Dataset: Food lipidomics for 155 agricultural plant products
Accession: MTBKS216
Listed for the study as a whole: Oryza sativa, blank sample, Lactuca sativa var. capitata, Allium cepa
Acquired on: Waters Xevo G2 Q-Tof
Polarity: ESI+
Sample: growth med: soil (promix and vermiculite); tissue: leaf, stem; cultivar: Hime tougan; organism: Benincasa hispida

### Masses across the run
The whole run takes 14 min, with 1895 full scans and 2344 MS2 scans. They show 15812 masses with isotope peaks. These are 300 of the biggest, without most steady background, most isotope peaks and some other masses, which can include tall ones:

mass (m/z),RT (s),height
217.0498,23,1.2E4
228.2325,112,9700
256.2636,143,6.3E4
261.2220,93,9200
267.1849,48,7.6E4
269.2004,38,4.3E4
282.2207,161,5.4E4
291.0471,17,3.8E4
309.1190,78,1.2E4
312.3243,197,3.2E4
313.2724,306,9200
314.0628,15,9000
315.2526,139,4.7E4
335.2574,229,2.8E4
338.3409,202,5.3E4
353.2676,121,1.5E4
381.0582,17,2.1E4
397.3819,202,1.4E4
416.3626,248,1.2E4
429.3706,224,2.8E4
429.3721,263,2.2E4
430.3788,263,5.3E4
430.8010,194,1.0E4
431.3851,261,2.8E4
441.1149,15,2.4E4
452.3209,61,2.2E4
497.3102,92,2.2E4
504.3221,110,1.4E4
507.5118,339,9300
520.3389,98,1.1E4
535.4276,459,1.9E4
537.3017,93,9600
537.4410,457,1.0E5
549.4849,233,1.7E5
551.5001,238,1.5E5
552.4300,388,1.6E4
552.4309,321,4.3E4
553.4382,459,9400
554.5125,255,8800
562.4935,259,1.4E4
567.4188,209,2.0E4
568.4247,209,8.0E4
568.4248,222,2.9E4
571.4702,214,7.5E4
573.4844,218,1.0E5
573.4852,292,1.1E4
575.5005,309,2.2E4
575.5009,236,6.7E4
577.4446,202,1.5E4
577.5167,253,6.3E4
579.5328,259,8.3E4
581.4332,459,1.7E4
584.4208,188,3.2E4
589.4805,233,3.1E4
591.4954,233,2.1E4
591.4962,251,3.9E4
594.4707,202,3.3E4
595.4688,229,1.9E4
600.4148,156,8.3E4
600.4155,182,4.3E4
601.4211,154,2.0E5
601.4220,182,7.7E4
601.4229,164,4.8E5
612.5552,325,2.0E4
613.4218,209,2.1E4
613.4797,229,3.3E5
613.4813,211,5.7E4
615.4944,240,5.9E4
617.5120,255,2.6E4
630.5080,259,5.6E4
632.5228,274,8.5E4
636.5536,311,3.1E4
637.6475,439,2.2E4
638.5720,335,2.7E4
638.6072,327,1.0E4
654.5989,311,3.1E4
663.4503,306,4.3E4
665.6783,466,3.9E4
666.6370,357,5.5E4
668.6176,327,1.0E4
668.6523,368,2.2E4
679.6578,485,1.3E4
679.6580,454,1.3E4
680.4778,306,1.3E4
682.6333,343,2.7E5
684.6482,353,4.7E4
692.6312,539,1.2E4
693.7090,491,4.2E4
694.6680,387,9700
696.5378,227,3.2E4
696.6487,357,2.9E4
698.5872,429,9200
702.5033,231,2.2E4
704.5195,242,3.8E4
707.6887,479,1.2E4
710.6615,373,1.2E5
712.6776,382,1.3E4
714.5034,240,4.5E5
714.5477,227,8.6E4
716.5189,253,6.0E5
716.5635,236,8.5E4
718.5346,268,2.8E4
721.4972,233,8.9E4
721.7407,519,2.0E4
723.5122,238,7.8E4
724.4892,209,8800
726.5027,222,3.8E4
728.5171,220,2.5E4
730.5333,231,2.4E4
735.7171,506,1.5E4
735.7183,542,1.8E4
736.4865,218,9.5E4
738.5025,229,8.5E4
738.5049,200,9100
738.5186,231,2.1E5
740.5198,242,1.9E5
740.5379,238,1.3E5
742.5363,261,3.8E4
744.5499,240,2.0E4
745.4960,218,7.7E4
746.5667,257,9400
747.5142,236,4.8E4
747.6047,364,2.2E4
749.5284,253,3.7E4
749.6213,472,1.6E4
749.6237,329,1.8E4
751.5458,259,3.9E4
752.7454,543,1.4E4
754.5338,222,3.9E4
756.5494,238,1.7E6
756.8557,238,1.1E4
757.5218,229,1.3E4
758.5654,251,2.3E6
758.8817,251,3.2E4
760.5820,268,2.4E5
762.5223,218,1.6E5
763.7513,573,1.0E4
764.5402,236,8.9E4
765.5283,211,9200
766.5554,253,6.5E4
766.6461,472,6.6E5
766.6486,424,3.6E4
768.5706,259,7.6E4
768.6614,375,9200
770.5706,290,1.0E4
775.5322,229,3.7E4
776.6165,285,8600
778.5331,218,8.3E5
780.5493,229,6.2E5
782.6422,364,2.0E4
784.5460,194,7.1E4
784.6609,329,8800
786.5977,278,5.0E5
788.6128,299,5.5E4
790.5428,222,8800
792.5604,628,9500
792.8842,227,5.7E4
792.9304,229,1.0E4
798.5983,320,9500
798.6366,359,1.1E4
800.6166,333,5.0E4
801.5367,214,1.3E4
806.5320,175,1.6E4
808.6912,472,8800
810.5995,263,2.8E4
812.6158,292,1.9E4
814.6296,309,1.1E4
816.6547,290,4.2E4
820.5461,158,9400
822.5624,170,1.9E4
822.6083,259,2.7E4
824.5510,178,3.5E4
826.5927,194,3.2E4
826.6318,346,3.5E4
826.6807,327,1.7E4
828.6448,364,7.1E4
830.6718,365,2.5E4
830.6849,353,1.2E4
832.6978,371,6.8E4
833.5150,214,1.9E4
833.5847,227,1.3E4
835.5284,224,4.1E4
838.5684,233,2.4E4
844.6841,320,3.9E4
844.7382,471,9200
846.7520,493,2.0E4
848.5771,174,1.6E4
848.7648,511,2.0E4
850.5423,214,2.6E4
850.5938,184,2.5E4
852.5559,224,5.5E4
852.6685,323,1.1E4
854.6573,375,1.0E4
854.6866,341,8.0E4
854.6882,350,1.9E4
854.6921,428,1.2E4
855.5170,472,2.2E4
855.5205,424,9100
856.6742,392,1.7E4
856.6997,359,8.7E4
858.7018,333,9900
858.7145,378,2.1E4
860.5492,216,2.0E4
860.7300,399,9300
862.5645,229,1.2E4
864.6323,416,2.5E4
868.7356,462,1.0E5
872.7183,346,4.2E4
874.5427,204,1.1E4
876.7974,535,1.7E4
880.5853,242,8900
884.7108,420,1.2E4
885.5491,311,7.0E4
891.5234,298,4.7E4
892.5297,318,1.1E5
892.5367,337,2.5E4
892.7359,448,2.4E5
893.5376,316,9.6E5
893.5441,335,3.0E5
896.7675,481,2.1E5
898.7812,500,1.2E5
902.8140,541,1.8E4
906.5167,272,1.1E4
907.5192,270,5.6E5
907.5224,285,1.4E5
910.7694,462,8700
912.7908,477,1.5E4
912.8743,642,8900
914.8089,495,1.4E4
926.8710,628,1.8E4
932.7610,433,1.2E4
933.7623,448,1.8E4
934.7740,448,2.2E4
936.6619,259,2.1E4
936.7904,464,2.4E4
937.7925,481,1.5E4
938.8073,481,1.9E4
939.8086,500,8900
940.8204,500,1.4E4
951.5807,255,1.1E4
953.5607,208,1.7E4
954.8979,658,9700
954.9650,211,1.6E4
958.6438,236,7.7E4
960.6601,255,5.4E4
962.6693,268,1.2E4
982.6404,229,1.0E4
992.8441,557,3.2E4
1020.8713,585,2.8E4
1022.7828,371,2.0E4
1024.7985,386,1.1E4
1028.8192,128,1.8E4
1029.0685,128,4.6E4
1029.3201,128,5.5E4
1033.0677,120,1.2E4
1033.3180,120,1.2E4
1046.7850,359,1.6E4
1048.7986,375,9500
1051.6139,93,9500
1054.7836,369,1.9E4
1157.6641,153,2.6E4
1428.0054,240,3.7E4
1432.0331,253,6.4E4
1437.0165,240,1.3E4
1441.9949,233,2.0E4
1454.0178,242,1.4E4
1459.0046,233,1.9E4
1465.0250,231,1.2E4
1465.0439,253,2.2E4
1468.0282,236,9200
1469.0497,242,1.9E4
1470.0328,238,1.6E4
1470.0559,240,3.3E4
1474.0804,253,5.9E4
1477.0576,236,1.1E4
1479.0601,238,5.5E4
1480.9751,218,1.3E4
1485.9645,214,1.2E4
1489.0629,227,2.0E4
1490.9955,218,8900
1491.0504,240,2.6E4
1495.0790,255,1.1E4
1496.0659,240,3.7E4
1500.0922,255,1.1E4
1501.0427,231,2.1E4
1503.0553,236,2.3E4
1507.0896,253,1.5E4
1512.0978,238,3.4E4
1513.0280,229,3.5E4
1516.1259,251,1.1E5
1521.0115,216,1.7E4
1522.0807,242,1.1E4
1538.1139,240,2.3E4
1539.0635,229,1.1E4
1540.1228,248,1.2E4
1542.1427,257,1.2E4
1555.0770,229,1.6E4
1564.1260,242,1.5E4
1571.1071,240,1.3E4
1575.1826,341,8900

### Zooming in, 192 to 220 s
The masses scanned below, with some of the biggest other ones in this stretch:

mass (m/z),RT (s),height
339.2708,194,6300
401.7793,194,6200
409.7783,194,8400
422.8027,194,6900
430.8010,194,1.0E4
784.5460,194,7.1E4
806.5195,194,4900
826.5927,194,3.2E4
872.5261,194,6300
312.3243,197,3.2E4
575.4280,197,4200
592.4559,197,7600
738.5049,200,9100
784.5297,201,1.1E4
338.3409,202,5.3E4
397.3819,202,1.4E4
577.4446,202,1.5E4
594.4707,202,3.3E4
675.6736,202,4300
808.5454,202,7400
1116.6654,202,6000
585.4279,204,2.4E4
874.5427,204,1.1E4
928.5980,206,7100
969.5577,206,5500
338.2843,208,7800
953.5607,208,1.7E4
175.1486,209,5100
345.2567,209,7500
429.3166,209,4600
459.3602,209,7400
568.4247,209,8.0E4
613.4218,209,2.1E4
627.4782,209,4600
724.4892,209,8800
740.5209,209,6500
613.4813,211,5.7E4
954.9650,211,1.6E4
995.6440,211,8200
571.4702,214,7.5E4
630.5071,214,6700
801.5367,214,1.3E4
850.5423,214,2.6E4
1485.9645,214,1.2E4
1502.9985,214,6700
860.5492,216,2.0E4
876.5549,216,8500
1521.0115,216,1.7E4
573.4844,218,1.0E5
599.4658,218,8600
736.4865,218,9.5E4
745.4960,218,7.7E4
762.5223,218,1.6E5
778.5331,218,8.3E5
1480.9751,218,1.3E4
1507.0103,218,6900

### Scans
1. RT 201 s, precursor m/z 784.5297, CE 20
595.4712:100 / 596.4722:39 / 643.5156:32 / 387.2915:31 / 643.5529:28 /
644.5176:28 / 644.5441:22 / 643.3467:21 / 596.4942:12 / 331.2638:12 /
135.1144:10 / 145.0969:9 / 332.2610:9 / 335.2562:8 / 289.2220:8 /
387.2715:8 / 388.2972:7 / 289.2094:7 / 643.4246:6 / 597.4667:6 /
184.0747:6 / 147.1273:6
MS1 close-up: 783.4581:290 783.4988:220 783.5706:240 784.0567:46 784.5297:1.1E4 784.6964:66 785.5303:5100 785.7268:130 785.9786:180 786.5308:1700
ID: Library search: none. Formula: undetermined. Precursor loses C2H8NO4P to 643.5156. By mass alone: 145.0969 C6H13N2O2+.

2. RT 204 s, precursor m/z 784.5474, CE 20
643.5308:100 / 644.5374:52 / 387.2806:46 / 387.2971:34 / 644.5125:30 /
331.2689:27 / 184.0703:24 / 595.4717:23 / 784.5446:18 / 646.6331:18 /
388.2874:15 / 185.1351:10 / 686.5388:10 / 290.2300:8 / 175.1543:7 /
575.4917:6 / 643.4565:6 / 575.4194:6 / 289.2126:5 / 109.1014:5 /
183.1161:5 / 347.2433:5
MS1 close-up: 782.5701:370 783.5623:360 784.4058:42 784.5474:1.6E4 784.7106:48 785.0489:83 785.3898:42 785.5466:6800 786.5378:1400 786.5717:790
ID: Ion formula probably C43H79NO9P+. (p = 0.75). Class: Glycerophospholipids.
Fragment ions:
784.5446 = C43H79NO9P+ (precursor)
686.5388 = C42H72NO6+
644.5374 = C37H75NO5P+
643.5308 = C41H71O5+
595.4717 = C32H68O7P+
347.2433 = C18H35O6+
183.1161 = C14H15+
109.1014 = C8H13+

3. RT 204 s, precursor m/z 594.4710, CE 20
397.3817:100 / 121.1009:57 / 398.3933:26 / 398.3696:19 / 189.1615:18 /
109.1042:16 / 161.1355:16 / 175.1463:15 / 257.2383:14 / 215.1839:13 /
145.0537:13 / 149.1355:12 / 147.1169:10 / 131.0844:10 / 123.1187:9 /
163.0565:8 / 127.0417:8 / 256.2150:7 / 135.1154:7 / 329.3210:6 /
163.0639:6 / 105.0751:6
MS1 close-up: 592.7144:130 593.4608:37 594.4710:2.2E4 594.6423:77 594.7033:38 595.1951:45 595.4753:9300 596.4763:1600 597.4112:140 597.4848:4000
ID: Likely Daucosterol, CCC(CCC(C)C1CCC2C3CC=C4CC(OC5OC(CO)C(O)C(O)C5O)CCC4(C)C3CCC12C)C(C)C or a close isomer (C35H60O6, [M+NH4]+). (p = 0.89). Class: Steroids and steroid derivatives.
Fragment ions:
398.3933 = C29H50+•
397.3817 = C29H49+
329.3210 = C24H41+
147.1169 = C11H15+
121.1009 = C9H13+
Possible structures for C35H60O6 [M+NH4]+ (probability):
Daucosterol, CCC(CCC(C)C1CCC2C3CC=C4CC(OC5OC(CO)C(O)C(O)C5O)CCC4(C)C3CCC12C)C(C)C: 26%
CCC(CCC(C)C1CCC2C3CC=C4CC(OC5OC(O)C(O)C(O)C5CO)CCC4(C)C3CCC12C)C(C)C: 19%
CCC(CCC(C)C1CCC2C3CC=C4C(OC5OC(CO)C(O)C(O)C5O)CCCC4(C)C3CCC12C)C(C)C: 4%
other: 51%

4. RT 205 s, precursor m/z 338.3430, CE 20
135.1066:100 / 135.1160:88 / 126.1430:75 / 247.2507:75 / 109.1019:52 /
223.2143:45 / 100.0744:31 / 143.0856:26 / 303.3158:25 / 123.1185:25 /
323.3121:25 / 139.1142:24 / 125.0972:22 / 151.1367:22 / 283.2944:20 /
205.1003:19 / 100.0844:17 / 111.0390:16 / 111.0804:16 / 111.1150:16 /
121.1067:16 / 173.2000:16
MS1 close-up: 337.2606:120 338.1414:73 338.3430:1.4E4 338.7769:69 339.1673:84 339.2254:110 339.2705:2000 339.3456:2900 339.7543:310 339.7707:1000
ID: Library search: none. Formula: undetermined. By mass alone: 125.0972 C8H13O+, 109.1019 C8H13+.

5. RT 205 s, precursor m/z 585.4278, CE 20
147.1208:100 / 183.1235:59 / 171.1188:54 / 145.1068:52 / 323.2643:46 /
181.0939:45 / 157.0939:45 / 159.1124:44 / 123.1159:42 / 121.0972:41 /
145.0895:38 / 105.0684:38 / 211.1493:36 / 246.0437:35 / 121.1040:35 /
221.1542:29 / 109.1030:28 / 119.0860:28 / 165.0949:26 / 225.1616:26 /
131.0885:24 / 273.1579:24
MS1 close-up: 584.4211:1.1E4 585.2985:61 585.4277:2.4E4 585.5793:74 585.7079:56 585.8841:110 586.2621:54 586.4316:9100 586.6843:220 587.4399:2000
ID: Ion formula probably C40H57O3+. Much of the strong signal is not assigned to this ion.

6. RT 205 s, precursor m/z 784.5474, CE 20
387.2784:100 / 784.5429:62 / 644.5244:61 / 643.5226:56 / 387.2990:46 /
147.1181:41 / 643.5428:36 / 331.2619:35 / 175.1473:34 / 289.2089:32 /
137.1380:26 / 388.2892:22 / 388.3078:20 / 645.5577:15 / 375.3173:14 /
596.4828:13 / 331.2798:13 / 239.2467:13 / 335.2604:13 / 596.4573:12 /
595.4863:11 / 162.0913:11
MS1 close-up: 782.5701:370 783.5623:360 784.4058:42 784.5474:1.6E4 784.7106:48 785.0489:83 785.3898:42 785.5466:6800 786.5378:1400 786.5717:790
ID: Ion formula probably C43H79NO9P+. This scan alone may not settle the call. (p = 0.73).
Fragment ions:
784.5429 = C43H79NO9P+ (precursor)
644.5244 = C40H70NO5+
643.5428 = C38H76O5P+
643.5226 = C41H72O3P+
596.4828 = C35H67NO4P+
596.4573 = C35H65O5P+•
595.4863 = C36H68O4P+
388.3078 = C21H42NO5+
387.2784 = C24H37NO3+•
331.2619 = C22H35O2+
175.1473 = C13H19+
162.0913 = C10H12NO+

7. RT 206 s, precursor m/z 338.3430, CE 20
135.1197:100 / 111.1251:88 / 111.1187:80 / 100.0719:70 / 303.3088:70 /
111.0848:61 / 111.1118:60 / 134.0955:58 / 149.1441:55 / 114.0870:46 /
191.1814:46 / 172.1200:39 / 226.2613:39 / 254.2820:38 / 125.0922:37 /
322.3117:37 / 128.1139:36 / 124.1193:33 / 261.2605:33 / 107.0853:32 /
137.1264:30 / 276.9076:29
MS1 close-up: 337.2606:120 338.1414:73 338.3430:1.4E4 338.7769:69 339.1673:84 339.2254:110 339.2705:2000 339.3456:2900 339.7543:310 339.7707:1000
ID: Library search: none. Formula: undetermined. Precursor loses H2O + NH3 to 303.3088. By mass alone: 107.0853 C8H11+.

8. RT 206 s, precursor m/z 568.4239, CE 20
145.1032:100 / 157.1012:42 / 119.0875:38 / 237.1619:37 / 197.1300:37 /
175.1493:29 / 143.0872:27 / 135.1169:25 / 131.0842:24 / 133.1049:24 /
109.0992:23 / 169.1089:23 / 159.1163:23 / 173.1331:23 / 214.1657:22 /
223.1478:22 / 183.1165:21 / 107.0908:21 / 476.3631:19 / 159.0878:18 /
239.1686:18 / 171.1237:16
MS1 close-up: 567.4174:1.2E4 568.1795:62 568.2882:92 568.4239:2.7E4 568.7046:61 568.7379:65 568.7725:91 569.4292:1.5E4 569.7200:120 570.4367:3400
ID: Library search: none. Formula: undetermined. By mass alone: 173.1331 C13H17+, 159.1163 C12H15+, 157.1012 C12H13+, 135.1169 C10H15+.

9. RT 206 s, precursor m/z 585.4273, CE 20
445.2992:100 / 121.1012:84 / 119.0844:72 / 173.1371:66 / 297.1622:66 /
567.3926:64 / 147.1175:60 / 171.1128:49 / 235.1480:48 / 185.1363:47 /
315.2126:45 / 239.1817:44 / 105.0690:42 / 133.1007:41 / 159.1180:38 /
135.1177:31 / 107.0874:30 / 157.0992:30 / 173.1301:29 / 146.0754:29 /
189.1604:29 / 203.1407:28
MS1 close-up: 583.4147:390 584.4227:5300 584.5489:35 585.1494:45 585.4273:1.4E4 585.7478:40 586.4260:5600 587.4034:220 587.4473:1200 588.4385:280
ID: Ion formula probably C40H57O3+. Much of the strong signal is not assigned to this ion.

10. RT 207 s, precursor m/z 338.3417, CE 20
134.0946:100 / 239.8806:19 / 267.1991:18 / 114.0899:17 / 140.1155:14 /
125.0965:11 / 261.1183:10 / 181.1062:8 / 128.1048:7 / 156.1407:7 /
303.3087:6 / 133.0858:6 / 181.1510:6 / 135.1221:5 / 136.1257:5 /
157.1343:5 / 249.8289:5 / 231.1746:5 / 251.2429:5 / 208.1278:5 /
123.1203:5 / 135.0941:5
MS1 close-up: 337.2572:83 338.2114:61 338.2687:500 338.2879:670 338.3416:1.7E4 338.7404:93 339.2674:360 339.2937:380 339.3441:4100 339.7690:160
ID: Ion formula probably C22H44NO+. This scan alone may not settle the call.

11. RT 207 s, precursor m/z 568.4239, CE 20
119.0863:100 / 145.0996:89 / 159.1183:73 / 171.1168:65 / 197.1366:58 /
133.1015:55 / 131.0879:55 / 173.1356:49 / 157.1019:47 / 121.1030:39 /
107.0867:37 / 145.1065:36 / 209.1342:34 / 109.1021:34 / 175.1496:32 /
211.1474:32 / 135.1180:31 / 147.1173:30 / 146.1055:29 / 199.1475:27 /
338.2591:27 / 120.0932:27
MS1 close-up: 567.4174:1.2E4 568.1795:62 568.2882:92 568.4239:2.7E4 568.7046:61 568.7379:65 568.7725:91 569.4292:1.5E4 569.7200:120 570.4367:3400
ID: Ion formula probably C40H55O2+. The selected precursor is its M+1 isotope peak.

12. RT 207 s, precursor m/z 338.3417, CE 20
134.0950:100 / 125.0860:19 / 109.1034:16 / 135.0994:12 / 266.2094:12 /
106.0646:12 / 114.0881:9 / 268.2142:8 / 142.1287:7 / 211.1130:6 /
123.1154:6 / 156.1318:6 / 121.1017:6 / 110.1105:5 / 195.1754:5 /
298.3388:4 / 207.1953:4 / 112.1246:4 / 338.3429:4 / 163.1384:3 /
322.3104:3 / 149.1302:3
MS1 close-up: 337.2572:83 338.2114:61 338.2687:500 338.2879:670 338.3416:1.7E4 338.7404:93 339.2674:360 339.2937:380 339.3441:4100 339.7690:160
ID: Ion formula probably C22H44NO+. This scan alone may not settle the call.

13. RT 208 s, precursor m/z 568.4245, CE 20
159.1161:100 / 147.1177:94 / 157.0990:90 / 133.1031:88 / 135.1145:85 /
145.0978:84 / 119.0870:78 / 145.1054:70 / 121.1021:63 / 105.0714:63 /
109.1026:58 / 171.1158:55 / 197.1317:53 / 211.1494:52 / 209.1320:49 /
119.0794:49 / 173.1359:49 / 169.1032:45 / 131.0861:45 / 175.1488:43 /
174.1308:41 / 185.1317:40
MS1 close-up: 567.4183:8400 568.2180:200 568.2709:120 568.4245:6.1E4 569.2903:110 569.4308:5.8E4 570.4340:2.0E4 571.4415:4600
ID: Ion formula probably C40H55O2+. The selected precursor is its M+1 isotope peak.

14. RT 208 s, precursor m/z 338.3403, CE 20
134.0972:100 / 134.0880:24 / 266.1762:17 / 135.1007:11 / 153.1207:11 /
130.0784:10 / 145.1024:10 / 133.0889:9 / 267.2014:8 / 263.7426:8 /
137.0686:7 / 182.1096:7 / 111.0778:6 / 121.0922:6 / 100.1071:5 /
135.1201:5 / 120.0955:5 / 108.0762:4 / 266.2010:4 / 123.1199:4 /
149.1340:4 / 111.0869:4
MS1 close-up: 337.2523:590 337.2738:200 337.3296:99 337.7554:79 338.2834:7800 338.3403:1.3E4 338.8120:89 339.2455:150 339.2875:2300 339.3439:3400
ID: Ion formula probably C22H44NO+. This scan alone may not settle the call.

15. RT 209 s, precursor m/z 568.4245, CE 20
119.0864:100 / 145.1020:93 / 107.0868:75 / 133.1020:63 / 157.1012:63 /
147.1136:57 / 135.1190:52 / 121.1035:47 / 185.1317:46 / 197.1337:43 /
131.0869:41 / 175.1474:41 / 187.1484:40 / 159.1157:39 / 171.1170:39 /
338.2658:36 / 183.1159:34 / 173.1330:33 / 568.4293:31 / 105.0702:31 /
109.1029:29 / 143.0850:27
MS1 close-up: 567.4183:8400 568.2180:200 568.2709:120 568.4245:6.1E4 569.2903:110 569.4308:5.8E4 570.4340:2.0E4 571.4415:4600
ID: Ion formula probably C40H55O2+. The selected precursor is its M+1 isotope peak. (p = 0.60)

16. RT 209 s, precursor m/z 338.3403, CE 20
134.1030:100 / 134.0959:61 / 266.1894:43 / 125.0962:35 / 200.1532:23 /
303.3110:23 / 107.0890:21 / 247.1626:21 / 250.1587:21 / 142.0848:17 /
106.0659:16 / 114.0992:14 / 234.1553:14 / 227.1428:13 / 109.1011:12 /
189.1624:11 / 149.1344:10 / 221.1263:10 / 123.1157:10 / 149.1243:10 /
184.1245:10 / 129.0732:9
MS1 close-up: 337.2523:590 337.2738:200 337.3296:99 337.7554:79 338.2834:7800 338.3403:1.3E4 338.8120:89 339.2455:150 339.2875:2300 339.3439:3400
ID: Ion formula probably C22H44NO+. This scan alone may not settle the call.

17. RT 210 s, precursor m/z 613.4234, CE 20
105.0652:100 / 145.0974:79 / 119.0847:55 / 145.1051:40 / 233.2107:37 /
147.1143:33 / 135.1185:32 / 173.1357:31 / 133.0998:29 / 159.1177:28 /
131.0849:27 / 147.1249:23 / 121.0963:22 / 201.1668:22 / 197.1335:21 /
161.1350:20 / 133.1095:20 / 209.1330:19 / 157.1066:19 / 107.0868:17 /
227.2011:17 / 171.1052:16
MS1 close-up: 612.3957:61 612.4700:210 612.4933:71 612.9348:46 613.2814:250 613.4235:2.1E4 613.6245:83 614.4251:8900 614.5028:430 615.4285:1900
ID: Ion formula probably C41H57O4+. This scan alone may not settle the call. Much of the strong signal is not assigned to this ion.

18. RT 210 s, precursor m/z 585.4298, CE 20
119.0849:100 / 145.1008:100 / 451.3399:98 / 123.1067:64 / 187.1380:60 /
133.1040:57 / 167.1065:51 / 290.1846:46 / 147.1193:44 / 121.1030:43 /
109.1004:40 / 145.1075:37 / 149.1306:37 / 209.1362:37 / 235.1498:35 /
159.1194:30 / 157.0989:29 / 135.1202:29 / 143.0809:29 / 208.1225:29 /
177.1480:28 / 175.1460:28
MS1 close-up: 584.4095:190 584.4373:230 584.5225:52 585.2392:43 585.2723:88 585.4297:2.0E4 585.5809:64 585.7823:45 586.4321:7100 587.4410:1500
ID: Ion formula probably C40H57O3+. Much of the strong signal is not assigned to this ion.

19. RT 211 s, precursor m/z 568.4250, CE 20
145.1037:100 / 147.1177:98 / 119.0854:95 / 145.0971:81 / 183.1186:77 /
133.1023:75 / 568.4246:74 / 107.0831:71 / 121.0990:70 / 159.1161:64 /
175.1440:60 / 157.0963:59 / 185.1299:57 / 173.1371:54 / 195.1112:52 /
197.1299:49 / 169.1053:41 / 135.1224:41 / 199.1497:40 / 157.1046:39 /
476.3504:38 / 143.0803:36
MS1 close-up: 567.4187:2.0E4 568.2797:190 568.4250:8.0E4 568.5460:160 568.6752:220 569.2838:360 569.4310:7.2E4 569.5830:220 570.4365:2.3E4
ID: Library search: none. Formula: undetermined. By mass alone: 147.1177 C11H15+, 119.0854 C9H11+.

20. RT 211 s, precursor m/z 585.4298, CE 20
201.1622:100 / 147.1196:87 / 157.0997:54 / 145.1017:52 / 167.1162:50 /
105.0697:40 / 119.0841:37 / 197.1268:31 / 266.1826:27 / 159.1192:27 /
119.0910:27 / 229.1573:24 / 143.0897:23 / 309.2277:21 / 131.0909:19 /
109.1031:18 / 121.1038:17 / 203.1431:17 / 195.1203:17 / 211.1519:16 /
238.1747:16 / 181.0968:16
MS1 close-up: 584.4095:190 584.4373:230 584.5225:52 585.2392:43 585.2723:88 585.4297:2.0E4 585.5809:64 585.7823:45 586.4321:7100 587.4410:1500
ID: Ion formula probably C40H57O3+. Much of the strong signal is not assigned to this ion.

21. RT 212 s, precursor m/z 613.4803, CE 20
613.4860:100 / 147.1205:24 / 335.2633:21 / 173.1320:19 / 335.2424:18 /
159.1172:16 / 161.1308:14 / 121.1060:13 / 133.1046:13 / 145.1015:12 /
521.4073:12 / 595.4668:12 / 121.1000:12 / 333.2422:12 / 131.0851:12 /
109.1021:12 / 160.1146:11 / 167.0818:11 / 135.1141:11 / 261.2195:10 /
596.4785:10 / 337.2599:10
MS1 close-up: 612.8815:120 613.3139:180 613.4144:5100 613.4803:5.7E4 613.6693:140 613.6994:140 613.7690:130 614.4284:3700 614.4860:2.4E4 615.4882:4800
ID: Ion formula probably C39H65O5+.

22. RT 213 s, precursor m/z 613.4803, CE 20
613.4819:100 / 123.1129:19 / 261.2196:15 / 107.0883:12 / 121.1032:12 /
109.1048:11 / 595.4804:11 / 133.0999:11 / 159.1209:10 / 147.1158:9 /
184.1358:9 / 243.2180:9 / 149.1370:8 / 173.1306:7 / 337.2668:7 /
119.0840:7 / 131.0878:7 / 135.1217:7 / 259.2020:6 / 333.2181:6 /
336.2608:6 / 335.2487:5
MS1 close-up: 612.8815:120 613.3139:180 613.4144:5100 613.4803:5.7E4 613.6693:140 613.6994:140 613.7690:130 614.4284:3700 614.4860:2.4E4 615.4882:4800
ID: Ion formula probably C39H65O5+. This scan alone may not settle the call.

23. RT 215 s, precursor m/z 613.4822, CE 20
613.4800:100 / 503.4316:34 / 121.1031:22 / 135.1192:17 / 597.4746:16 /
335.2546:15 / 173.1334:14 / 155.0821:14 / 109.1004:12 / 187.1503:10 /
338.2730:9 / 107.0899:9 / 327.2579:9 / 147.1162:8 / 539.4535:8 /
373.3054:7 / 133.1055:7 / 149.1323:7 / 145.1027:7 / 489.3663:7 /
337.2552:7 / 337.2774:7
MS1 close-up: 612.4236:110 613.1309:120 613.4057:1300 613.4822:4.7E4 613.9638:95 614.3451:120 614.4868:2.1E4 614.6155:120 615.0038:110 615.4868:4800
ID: Composition C39H65O5+; not identified further. This scan alone may not settle the call. Much of the strong signal is not assigned to this ion.

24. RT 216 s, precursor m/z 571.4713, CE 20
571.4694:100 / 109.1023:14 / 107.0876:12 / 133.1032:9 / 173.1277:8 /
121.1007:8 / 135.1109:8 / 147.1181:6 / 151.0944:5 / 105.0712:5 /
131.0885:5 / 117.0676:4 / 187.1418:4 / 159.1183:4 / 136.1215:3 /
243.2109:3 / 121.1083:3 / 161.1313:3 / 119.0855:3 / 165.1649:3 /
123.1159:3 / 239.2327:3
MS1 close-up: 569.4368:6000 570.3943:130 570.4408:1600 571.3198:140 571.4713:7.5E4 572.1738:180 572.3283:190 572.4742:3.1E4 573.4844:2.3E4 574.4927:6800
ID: Ion formula probably C37H63O4+.

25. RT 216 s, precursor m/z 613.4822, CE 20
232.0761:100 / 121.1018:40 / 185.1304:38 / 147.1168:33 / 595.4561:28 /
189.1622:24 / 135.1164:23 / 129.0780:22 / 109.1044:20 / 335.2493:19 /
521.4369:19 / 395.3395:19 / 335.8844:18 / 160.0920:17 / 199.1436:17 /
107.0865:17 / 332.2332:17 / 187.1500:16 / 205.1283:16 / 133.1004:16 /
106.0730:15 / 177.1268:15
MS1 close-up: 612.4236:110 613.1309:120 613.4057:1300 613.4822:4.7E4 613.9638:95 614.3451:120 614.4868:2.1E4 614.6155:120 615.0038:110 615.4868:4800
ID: Ion formula probably C39H65O5+. The call may need more than this one scan. Much of the strong signal is not assigned to this ion.

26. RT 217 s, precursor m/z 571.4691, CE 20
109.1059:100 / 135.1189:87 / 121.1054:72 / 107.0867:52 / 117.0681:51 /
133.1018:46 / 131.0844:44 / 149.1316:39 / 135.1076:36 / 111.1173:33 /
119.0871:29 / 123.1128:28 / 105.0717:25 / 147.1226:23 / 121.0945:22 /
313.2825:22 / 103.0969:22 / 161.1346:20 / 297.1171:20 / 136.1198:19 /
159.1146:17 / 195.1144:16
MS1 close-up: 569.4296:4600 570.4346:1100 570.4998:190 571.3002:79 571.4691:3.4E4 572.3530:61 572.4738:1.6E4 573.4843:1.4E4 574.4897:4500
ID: Ion formula probably C37H63O4+. This scan alone may not settle the call. Much of the strong signal is not assigned to this ion.

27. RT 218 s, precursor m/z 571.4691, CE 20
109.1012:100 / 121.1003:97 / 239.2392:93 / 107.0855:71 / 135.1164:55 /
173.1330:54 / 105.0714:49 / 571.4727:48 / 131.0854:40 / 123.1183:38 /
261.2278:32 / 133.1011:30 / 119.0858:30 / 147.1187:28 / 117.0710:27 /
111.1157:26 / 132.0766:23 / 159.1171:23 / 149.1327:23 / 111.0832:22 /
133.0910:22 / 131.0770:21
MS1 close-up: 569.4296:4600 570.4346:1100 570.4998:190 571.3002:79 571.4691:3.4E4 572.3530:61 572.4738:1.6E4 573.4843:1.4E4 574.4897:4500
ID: Ion formula probably C37H63O4+. (p = 0.57).
Fragment ions:
571.4727 = C37H63O4+ (precursor)
173.1330 = C13H17+
159.1171 = C12H15+
149.1327 = C11H17+
135.1164 = C10H15+
133.1011 = C10H13+
131.0854 = C10H11+
121.1003 = C9H13+
119.0858 = C9H11+
109.1012 = C8H13+
107.0855 = C8H11+

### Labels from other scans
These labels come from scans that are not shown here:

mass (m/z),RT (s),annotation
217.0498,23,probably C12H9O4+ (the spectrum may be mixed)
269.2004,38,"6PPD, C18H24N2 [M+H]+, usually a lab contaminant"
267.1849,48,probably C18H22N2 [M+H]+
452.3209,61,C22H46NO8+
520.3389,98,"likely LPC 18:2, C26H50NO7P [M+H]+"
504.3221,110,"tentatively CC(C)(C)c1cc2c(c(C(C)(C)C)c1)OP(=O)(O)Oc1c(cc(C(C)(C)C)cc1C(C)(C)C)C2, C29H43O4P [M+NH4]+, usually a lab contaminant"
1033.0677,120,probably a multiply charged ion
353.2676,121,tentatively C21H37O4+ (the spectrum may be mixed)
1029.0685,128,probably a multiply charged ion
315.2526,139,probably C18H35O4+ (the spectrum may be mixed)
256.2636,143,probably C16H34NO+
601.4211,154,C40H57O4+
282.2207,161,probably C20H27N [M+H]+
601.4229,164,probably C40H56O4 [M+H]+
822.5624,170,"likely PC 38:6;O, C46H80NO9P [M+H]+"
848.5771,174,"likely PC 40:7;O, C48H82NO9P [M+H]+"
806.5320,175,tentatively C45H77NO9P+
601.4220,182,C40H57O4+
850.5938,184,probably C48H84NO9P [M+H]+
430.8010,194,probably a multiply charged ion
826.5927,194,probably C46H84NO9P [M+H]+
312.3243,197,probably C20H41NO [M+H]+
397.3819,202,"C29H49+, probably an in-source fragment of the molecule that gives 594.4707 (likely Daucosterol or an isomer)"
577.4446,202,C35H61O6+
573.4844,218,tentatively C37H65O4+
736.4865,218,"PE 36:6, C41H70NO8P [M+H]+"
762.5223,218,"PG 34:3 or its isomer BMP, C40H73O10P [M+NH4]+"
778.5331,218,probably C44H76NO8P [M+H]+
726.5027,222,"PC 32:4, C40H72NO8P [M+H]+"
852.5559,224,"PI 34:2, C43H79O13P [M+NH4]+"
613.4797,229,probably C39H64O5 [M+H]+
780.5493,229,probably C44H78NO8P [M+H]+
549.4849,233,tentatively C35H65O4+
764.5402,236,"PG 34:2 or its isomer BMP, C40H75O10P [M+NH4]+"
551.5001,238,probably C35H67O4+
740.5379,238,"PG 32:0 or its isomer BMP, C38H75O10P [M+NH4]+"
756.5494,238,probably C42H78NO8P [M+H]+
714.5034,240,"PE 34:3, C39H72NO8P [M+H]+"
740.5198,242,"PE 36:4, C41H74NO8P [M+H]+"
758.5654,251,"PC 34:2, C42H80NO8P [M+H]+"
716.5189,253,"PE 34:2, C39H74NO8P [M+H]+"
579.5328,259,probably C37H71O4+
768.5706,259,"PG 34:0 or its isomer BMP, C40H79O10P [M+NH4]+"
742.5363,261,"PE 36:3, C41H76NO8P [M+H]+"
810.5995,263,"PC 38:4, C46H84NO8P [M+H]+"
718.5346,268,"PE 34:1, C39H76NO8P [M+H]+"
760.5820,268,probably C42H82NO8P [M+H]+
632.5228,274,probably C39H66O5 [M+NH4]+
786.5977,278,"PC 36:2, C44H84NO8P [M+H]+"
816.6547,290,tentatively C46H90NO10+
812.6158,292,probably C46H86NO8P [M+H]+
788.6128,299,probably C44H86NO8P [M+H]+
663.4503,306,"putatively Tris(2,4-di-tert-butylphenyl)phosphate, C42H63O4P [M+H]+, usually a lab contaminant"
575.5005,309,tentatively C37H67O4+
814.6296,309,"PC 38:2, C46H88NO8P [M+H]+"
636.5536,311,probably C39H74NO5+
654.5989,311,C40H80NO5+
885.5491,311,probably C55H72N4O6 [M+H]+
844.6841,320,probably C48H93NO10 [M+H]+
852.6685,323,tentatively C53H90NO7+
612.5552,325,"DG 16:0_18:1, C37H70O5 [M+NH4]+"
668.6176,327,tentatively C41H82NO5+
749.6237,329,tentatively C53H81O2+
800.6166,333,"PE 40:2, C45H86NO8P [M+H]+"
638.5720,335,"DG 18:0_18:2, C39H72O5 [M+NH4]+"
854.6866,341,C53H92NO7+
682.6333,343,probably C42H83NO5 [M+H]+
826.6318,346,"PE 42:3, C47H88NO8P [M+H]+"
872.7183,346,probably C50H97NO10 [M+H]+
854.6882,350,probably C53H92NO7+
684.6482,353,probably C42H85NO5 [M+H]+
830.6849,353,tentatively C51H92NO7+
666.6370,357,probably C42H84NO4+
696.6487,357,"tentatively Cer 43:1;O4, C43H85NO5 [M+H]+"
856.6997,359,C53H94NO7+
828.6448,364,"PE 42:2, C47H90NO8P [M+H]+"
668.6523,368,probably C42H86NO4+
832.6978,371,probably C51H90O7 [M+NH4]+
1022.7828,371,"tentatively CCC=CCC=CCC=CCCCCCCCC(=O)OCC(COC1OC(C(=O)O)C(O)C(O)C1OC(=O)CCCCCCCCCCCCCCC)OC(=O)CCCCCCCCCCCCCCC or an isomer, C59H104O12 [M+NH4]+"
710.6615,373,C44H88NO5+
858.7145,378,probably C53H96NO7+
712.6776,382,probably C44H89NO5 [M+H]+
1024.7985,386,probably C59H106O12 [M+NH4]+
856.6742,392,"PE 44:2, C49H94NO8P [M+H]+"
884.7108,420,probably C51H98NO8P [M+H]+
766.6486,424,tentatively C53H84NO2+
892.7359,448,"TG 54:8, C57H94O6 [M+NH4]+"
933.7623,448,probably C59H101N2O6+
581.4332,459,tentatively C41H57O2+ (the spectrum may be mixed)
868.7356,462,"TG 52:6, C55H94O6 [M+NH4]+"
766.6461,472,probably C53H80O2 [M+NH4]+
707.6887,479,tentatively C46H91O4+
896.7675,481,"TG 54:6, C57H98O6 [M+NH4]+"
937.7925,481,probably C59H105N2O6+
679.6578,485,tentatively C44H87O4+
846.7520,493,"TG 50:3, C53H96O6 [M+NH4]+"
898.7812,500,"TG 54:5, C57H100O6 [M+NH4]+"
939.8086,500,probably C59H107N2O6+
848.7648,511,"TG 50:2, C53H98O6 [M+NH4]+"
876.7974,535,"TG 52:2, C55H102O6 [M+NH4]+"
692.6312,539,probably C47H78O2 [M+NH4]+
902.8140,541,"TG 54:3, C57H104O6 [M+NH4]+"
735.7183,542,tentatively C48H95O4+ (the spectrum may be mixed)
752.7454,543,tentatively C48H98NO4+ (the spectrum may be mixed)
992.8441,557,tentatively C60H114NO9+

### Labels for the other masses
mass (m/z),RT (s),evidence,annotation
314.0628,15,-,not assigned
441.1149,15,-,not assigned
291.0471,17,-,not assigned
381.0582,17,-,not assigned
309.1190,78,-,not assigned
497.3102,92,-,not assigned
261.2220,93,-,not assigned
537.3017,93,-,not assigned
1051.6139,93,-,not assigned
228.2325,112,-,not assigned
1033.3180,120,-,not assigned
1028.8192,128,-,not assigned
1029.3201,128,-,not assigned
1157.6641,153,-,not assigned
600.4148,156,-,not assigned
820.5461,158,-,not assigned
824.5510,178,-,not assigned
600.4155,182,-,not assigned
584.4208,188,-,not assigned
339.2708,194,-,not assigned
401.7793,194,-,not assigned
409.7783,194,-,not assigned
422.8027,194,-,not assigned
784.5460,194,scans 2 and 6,tentatively C43H79NO9P+
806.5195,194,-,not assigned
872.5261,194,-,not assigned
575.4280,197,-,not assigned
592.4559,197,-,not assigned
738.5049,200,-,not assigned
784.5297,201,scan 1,not assigned
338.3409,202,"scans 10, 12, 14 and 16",tentatively C22H44NO+
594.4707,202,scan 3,"likely Daucosterol or an isomer, C35H60O6 [M+NH4]+"
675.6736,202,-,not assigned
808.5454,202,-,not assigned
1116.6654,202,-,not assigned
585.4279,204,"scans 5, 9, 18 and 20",tentatively C40H57O3+ (the spectrum may be mixed)
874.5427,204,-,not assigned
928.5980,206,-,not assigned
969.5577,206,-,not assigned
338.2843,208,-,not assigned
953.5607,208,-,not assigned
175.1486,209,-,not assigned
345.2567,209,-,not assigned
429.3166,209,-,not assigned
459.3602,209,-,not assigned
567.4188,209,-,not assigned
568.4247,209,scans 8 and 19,not assigned
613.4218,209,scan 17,tentatively C41H57O4+ (the spectrum may be mixed)
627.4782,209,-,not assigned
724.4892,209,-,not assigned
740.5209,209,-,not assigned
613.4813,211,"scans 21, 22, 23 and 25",tentatively C39H65O5+
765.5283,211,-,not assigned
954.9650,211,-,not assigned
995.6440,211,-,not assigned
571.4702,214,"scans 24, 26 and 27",tentatively C37H63O4+
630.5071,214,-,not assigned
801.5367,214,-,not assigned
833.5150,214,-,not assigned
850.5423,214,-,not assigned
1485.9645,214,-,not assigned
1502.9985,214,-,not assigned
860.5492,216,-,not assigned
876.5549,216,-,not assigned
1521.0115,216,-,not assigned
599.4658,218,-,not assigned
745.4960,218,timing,probably [M+H]+ of the molecule that gives 762.5223 (PG 34:3 or its isomer BMP)
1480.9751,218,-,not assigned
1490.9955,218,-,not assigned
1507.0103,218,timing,probably [2M+NH4]+ of the molecule that gives 762.5223 (PG 34:3 or its isomer BMP)
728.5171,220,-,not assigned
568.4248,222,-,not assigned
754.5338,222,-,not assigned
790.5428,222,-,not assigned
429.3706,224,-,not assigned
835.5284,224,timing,probably [M+H]+ of the molecule that gives 852.5559 (PI 34:2)
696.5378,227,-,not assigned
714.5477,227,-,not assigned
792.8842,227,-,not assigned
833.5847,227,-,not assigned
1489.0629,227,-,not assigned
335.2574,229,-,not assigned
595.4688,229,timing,probably [M+H-H2O]+ of the molecule that gives 613.4797 (C39H64O5)
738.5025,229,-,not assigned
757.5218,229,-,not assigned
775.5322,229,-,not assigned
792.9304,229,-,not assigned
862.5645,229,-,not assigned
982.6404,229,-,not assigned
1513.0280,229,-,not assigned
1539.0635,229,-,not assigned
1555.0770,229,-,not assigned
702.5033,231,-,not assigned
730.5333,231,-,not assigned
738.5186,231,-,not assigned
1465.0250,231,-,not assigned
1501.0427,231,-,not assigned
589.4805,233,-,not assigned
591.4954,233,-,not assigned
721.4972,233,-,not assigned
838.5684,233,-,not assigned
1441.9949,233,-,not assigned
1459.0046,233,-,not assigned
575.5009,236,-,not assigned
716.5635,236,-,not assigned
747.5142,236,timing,probably [M+H]+ of the molecule that gives 764.5402 (PG 34:2 or its isomer BMP)
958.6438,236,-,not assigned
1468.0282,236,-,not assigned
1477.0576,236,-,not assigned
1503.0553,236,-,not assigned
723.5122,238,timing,probably [M+H]+ of the molecule that gives 740.5379 (PG 32:0 or its isomer BMP)
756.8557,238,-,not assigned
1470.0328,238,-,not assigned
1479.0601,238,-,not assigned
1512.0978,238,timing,probably [2M+H]+ of the molecule that gives 756.5494 (C42H78NO8P)
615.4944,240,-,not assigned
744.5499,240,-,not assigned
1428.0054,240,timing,probably [2M+H]+ of the molecule that gives 714.5034 (PE 34:3)
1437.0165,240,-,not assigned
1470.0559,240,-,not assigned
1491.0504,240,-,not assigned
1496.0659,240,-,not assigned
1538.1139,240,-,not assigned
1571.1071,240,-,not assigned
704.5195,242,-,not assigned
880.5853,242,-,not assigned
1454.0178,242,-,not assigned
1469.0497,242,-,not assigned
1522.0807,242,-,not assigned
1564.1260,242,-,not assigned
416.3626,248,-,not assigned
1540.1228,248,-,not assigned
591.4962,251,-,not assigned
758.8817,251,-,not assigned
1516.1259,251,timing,probably [2M+H]+ of the molecule that gives 758.5654 (PC 34:2)
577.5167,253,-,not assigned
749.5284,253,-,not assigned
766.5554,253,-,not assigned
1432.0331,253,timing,probably [2M+H]+ of the molecule that gives 716.5189 (PE 34:2)
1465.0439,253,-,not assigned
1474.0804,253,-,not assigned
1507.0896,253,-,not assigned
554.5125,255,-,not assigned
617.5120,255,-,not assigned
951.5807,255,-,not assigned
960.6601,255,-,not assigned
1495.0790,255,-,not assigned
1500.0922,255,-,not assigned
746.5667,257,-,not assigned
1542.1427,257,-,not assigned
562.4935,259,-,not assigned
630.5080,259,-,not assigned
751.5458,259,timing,probably [M+H]+ of the molecule that gives 768.5706 (PG 34:0 or its isomer BMP)
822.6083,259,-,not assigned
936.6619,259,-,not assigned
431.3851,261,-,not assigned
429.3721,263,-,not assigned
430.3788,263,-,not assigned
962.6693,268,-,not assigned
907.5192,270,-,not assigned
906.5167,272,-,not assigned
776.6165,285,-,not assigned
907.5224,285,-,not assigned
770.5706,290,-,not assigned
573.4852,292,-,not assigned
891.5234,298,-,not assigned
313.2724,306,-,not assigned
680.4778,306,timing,"probably [M+NH4]+ of the molecule that gives 663.4503 (putatively Tris(2,4-di-tert-butylphenyl)phosphate), usually a lab contaminant"
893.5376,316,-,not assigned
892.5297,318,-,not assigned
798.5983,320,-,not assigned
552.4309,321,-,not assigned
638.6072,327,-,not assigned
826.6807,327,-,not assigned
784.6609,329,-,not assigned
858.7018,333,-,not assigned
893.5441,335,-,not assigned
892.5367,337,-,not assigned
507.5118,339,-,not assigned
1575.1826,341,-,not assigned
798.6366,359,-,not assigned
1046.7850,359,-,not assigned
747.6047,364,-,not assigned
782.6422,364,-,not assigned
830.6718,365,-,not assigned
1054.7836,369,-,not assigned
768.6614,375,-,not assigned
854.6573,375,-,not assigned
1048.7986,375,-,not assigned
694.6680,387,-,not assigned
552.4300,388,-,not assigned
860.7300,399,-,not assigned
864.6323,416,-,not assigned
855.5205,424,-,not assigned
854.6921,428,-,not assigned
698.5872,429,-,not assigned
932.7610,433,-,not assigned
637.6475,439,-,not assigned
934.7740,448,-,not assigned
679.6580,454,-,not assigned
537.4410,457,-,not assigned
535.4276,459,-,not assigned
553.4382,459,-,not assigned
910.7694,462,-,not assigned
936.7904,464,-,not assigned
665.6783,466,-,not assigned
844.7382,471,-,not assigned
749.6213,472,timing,probably [M+H]+ of the molecule that gives 766.6461 (C53H80O2)
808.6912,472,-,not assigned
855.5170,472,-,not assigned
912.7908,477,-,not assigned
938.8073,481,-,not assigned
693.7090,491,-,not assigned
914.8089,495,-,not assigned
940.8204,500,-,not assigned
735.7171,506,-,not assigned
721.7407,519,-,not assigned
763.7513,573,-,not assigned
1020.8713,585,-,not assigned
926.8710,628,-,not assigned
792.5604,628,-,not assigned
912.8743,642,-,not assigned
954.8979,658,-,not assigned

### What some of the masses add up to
- At 202 s, 2 masses probably come from one molecule, likely Daucosterol or an isomer (C35H60O6): 594.4707 [M+NH4]+ and 397.3819 fragment.
- At 218 s, 3 masses probably come from one molecule, PG 34:3 or its isomer BMP (C40H73O10P): 762.5223 [M+NH4]+, 745.4960 [M+H]+ and 1507.0103 [2M+NH4]+.
- At 224 s, 2 masses probably come from one molecule, PI 34:2 (C43H79O13P): 852.5559 [M+NH4]+ and 835.5284 [M+H]+.
- At 229 s, 2 masses probably come from one molecule, C39H64O5: 613.4797 [M+H]+ and 595.4688 [M+H-H2O]+.
- At 236 s, 2 masses probably come from one molecule, PG 34:2 or its isomer BMP (C40H75O10P): 764.5402 [M+NH4]+ and 747.5142 [M+H]+.
- At 238 s, 2 masses probably come from one molecule, PG 32:0 or its isomer BMP (C38H75O10P): 740.5379 [M+NH4]+ and 723.5122 [M+H]+.
- At 238 s, 2 masses probably come from one molecule, C42H78NO8P: 756.5494 [M+H]+ and 1512.0978 [2M+H]+.
- At 240 s, 2 masses probably come from one molecule, PE 34:3 (C39H72NO8P): 714.5034 [M+H]+ and 1428.0054 [2M+H]+.
- At 251 s, 2 masses probably come from one molecule, PC 34:2 (C42H80NO8P): 758.5654 [M+H]+ and 1516.1259 [2M+H]+.
- At 253 s, 2 masses probably come from one molecule, PE 34:2 (C39H74NO8P): 716.5189 [M+H]+ and 1432.0331 [2M+H]+.
- At 259 s, 2 masses probably come from one molecule, PG 34:0 or its isomer BMP (C40H79O10P): 768.5706 [M+NH4]+ and 751.5458 [M+H]+.
- At 306 s, 2 masses probably come from one molecule, putatively Tris(2,4-di-tert-butylphenyl)phosphate (C42H63O4P), usually a lab contaminant: 663.4503 [M+H]+ and 680.4778 [M+NH4]+.
- At 472 s, 2 masses probably come from one molecule, C53H80O2: 766.6461 [M+NH4]+ and 749.6213 [M+H]+.